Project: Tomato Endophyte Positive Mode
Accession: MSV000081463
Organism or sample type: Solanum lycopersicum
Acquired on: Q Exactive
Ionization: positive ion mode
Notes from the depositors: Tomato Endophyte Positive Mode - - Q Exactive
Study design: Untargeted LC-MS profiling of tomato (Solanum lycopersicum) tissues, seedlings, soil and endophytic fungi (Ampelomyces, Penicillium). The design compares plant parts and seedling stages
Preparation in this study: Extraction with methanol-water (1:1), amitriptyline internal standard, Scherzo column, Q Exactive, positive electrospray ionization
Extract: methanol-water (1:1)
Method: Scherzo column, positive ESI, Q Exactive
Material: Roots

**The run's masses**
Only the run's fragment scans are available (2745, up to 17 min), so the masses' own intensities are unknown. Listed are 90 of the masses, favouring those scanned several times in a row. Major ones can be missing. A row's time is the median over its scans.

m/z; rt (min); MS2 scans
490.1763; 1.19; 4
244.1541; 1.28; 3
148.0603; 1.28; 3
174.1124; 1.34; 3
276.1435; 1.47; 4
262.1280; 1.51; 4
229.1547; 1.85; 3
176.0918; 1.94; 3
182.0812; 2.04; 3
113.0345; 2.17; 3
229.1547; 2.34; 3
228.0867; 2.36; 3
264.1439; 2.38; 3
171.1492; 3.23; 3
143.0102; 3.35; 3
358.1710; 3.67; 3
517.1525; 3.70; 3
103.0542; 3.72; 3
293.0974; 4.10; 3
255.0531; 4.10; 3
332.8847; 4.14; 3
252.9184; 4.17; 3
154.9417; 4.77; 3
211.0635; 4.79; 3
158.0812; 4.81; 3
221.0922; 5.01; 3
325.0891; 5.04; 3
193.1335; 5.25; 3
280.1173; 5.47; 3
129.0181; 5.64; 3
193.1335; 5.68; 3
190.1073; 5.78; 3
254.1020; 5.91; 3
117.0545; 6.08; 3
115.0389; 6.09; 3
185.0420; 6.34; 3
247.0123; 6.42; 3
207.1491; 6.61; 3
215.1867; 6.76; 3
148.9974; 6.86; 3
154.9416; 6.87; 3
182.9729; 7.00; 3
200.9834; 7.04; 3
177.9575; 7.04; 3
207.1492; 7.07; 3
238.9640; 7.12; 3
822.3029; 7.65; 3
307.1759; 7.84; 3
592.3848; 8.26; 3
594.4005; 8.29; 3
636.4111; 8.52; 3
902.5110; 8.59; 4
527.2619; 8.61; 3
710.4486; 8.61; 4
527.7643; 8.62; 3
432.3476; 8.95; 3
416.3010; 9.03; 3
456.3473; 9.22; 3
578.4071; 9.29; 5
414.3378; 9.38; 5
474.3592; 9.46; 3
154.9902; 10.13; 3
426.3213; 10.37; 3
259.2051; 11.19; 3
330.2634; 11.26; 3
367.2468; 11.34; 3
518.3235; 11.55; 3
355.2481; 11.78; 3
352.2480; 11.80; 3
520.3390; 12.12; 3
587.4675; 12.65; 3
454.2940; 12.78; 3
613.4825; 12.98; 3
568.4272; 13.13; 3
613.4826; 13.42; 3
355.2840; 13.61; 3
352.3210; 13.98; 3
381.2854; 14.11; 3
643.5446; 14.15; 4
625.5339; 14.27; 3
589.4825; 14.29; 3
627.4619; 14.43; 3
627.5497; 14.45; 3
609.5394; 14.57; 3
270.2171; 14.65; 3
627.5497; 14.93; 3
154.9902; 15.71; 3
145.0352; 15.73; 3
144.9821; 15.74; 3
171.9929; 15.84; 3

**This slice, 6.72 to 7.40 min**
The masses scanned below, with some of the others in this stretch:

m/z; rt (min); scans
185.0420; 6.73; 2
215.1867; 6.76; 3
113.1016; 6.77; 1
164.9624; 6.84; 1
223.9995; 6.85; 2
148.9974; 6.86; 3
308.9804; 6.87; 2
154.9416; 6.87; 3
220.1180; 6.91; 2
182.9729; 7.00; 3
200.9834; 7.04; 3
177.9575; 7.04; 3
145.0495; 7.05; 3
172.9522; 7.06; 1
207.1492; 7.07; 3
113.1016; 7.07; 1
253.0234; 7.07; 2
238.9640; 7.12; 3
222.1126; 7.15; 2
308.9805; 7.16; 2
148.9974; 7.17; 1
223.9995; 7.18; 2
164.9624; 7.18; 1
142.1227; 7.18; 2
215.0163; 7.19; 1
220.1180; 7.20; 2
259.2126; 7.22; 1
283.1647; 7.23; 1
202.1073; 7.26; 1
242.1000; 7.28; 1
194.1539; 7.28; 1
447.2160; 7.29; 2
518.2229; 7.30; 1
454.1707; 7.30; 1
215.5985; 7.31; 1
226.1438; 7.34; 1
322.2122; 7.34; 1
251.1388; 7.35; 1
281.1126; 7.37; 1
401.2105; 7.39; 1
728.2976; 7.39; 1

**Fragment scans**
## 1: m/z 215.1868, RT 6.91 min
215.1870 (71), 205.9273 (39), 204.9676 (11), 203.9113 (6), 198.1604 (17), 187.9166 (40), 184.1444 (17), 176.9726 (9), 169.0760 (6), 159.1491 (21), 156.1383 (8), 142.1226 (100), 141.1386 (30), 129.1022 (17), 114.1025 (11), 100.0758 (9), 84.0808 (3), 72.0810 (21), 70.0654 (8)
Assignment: Assigned product ions: 142.1226 C8H16NO+, 141.1386 C8H17N2+, 72.0810 C4H10N+. C10H23N4O+; most likely C10H22N4O as [M+H]+. No structure assigned. Confidence 0.91. Class: Carboxylic acids and derivatives.

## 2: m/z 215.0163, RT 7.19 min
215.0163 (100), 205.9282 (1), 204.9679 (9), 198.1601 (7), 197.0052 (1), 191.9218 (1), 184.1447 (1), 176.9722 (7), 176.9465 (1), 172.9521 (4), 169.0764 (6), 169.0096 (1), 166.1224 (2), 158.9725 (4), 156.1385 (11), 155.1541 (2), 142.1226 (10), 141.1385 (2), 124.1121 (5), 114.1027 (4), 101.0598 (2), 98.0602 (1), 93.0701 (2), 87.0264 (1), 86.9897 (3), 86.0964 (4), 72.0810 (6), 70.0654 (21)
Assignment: Formula: undetermined. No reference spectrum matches.

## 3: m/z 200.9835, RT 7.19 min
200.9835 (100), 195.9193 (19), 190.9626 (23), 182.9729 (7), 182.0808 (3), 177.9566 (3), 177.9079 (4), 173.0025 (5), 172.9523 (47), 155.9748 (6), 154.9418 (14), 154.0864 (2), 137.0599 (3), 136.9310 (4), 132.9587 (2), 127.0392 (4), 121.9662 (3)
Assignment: Reads as inorganic or metal-containing ion. Confidence 0.80.

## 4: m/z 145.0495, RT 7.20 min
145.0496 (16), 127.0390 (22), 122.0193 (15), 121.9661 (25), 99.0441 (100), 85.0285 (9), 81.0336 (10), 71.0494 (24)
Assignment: The ion is C6H9O4+. Confidence 1.00.

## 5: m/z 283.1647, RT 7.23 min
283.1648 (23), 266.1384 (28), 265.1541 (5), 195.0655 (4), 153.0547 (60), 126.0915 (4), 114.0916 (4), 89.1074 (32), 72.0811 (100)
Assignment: Fragments: 266.1384 C14H20NO4+, 153.0547 C8H9O3+, 89.1074 C4H13N2+, 72.0811 C4H10N+. C14H23N2O4+; most likely C14H22N2O4 as [M+H]+. No structure assigned. Confidence 1.00. Class: Phenols.

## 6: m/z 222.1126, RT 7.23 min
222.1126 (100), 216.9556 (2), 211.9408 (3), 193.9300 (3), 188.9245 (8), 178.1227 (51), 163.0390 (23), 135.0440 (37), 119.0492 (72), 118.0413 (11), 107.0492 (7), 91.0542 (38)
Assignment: Assigned product ions: 178.1227 C11H16NO+, 135.0440 C8H7O2+, 119.0492 C8H7O+, 91.0542 C7H7+. The ion is C12H16NO3+. Confidence 1.00.

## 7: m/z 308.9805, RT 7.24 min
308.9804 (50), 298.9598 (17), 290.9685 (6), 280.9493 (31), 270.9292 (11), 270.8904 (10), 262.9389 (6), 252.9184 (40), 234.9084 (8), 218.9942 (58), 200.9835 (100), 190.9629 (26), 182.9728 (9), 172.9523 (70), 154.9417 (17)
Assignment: Reads as inorganic or metal-containing ion. Confidence 0.80.

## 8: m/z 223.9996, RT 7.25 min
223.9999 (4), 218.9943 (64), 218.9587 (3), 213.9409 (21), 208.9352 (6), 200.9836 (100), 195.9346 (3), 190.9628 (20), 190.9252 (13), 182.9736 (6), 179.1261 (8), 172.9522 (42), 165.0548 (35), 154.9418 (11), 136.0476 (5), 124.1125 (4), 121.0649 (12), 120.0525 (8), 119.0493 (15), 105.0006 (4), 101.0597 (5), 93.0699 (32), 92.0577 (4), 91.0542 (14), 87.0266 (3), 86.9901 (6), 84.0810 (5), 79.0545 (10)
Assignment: Formula: undetermined. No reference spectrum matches.

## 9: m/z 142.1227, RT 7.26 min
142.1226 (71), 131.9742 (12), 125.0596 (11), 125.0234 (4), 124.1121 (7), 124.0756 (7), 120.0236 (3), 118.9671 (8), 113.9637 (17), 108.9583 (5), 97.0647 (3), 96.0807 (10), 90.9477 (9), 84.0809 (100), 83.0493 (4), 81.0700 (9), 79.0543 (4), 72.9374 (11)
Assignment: Fragment formulas: 96.0807 C6H10N+, 84.0809 C5H10N+. C8H16NO+; most likely C8H15NO as [M+H]+. No structure assigned. Confidence 0.72.
Ranked candidates for C8H15NO [M+H]+: Hygrine, CC(=O)CC1CCCN1C (0.25); Pelletierine, CC(=O)CC1CCCCN1 (0.10); not listed (0.65)

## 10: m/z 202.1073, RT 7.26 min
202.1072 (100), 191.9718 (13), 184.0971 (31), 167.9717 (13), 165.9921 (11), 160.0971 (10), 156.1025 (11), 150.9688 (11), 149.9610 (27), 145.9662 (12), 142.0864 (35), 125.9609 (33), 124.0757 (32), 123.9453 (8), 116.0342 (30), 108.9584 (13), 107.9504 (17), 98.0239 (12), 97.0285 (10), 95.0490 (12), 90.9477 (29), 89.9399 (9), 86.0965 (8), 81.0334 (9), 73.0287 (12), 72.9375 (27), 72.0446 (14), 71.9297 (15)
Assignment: Precursor loses H2O to 184.0971, C2H2O to 160.0971, CH2O2 to 156.1025, C2H4O2 to 142.0864. Fragment formulas: 184.0971 C9H14NO3+, 142.0864 C7H12NO2+, 124.0757 C7H10NO+, 116.0342 C4H6NO3+. The ion is C9H16NO4+.

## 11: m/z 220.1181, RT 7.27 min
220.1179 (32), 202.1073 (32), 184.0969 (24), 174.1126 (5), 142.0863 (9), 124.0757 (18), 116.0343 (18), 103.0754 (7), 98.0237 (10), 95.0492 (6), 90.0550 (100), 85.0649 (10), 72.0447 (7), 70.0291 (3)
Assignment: Neutral losses: H2O (water) to 202.1073, H4O2 (two waters) to 184.0969. Neutral formula C9H17NO5 ([M+H]+); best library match pantothenic acid, SMILES CC(C)(CO)C(O)C(=O)NCCC(=O)O. (Organic oxygen compounds > Organooxygen compounds)

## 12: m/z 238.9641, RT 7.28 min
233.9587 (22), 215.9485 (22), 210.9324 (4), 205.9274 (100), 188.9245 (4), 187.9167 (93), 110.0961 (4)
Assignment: Reads as inorganic or metal-containing ion. Confidence 0.80.

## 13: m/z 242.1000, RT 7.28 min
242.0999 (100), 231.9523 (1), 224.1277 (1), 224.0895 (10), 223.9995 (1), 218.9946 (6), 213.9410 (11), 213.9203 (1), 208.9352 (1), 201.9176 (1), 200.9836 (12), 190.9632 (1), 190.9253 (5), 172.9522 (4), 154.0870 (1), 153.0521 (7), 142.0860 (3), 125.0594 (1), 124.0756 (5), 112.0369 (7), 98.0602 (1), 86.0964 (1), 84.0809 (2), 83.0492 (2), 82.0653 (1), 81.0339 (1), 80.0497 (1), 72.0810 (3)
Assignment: Elutes with scan 11, and the two masses fit one molecule, C9H17NO5, as [M+H]+ there and [M+Na]+ here. That would make the ion C9H17NNaO5+.

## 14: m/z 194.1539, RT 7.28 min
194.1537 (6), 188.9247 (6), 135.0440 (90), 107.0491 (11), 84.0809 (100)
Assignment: Peaks explained: 107.0491 C7H7O+, 84.0809 C5H10N+. The ion is C12H20NO+. Confidence 0.94.

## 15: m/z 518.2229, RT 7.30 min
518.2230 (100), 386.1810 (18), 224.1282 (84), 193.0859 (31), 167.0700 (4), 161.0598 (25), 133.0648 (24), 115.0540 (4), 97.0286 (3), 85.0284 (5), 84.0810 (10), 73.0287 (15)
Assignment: Peaks explained: 224.1282 C12H18NO3+, 193.0859 C11H13O3+, 161.0598 C10H9O2+. The ion is C23H36NO12+. Confidence 0.93.

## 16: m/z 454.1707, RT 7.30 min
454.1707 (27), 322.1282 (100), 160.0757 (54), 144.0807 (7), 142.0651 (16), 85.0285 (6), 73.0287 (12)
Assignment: Assigned ions: 322.1282 C16H20NO6+, 160.0757 C10H10NO+, 142.0651 C10H8N+. The ion is C21H28NO10+. Confidence 0.96.

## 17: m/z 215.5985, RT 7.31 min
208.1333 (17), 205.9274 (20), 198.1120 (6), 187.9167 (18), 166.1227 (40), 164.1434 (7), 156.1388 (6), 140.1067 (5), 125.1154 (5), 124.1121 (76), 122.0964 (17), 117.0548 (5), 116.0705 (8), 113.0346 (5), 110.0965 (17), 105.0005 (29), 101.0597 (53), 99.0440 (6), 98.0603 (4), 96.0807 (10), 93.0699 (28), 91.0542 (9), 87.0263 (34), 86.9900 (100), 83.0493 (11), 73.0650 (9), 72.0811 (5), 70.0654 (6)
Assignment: Formula: undetermined. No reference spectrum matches.

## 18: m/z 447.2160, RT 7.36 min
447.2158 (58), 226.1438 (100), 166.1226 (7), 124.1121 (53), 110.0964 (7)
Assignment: Ranked ion formulas (unconfirmed): C20H35N2O7S+ 0.50. Top candidate: [M+H]+ of C20H34N2O7S. If C20H35N2O7S+: fragments: 226.1438 C12H20NO3+, 166.1226 C10H16NO+, 124.1121 C8H14N+, 110.0964 C7H12N+. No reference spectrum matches.

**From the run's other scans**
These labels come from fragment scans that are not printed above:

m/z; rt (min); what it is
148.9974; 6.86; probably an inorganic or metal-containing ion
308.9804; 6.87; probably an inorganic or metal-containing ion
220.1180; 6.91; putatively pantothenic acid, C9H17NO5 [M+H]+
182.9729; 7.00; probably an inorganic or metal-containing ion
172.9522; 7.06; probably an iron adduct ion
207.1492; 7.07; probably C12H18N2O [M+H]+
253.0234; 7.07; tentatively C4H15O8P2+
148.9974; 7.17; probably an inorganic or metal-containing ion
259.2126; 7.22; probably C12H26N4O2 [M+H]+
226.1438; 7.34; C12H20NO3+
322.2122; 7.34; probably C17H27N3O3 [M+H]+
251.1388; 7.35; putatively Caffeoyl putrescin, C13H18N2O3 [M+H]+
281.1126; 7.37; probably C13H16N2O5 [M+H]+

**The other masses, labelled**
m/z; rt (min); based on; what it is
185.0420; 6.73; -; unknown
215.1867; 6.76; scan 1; probably C10H22N4O [M+H]+
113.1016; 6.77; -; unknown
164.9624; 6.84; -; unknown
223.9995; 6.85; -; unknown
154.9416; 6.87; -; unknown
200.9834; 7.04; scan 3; probably an inorganic or metal-containing ion
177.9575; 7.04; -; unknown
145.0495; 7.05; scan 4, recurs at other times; C6H9O4+ (perhaps background, or a peak's tail)
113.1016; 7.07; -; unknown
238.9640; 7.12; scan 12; probably an inorganic or metal-containing ion
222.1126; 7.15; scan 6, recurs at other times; C12H16NO3+ (perhaps background, or a peak's tail)
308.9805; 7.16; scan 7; probably an inorganic or metal-containing ion
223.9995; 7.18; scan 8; unknown
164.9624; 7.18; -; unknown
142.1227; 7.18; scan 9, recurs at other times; probably C8H15NO [M+H]+ (perhaps background, or a peak's tail)
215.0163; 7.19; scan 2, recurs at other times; unknown (perhaps background, or a peak's tail)
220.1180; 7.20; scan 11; putatively pantothenic acid, C9H17NO5 [M+H]+
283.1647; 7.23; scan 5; probably C14H22N2O4 [M+H]+
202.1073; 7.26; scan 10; probably C9H16NO4+
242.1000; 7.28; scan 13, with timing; probably [M+Na]+ of the molecule that gives 220.1180 (putatively pantothenic acid)
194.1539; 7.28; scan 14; C12H20NO+
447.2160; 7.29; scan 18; unknown
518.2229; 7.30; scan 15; C23H36NO12+
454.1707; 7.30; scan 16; C21H28NO10+
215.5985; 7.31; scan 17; unknown
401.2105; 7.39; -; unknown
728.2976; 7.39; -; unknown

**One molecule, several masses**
- At 7.20 min, 2 masses probably come from one molecule, putatively pantothenic acid (C9H17NO5): 220.1180 [M+H]+ and 242.1000 [M+Na]+.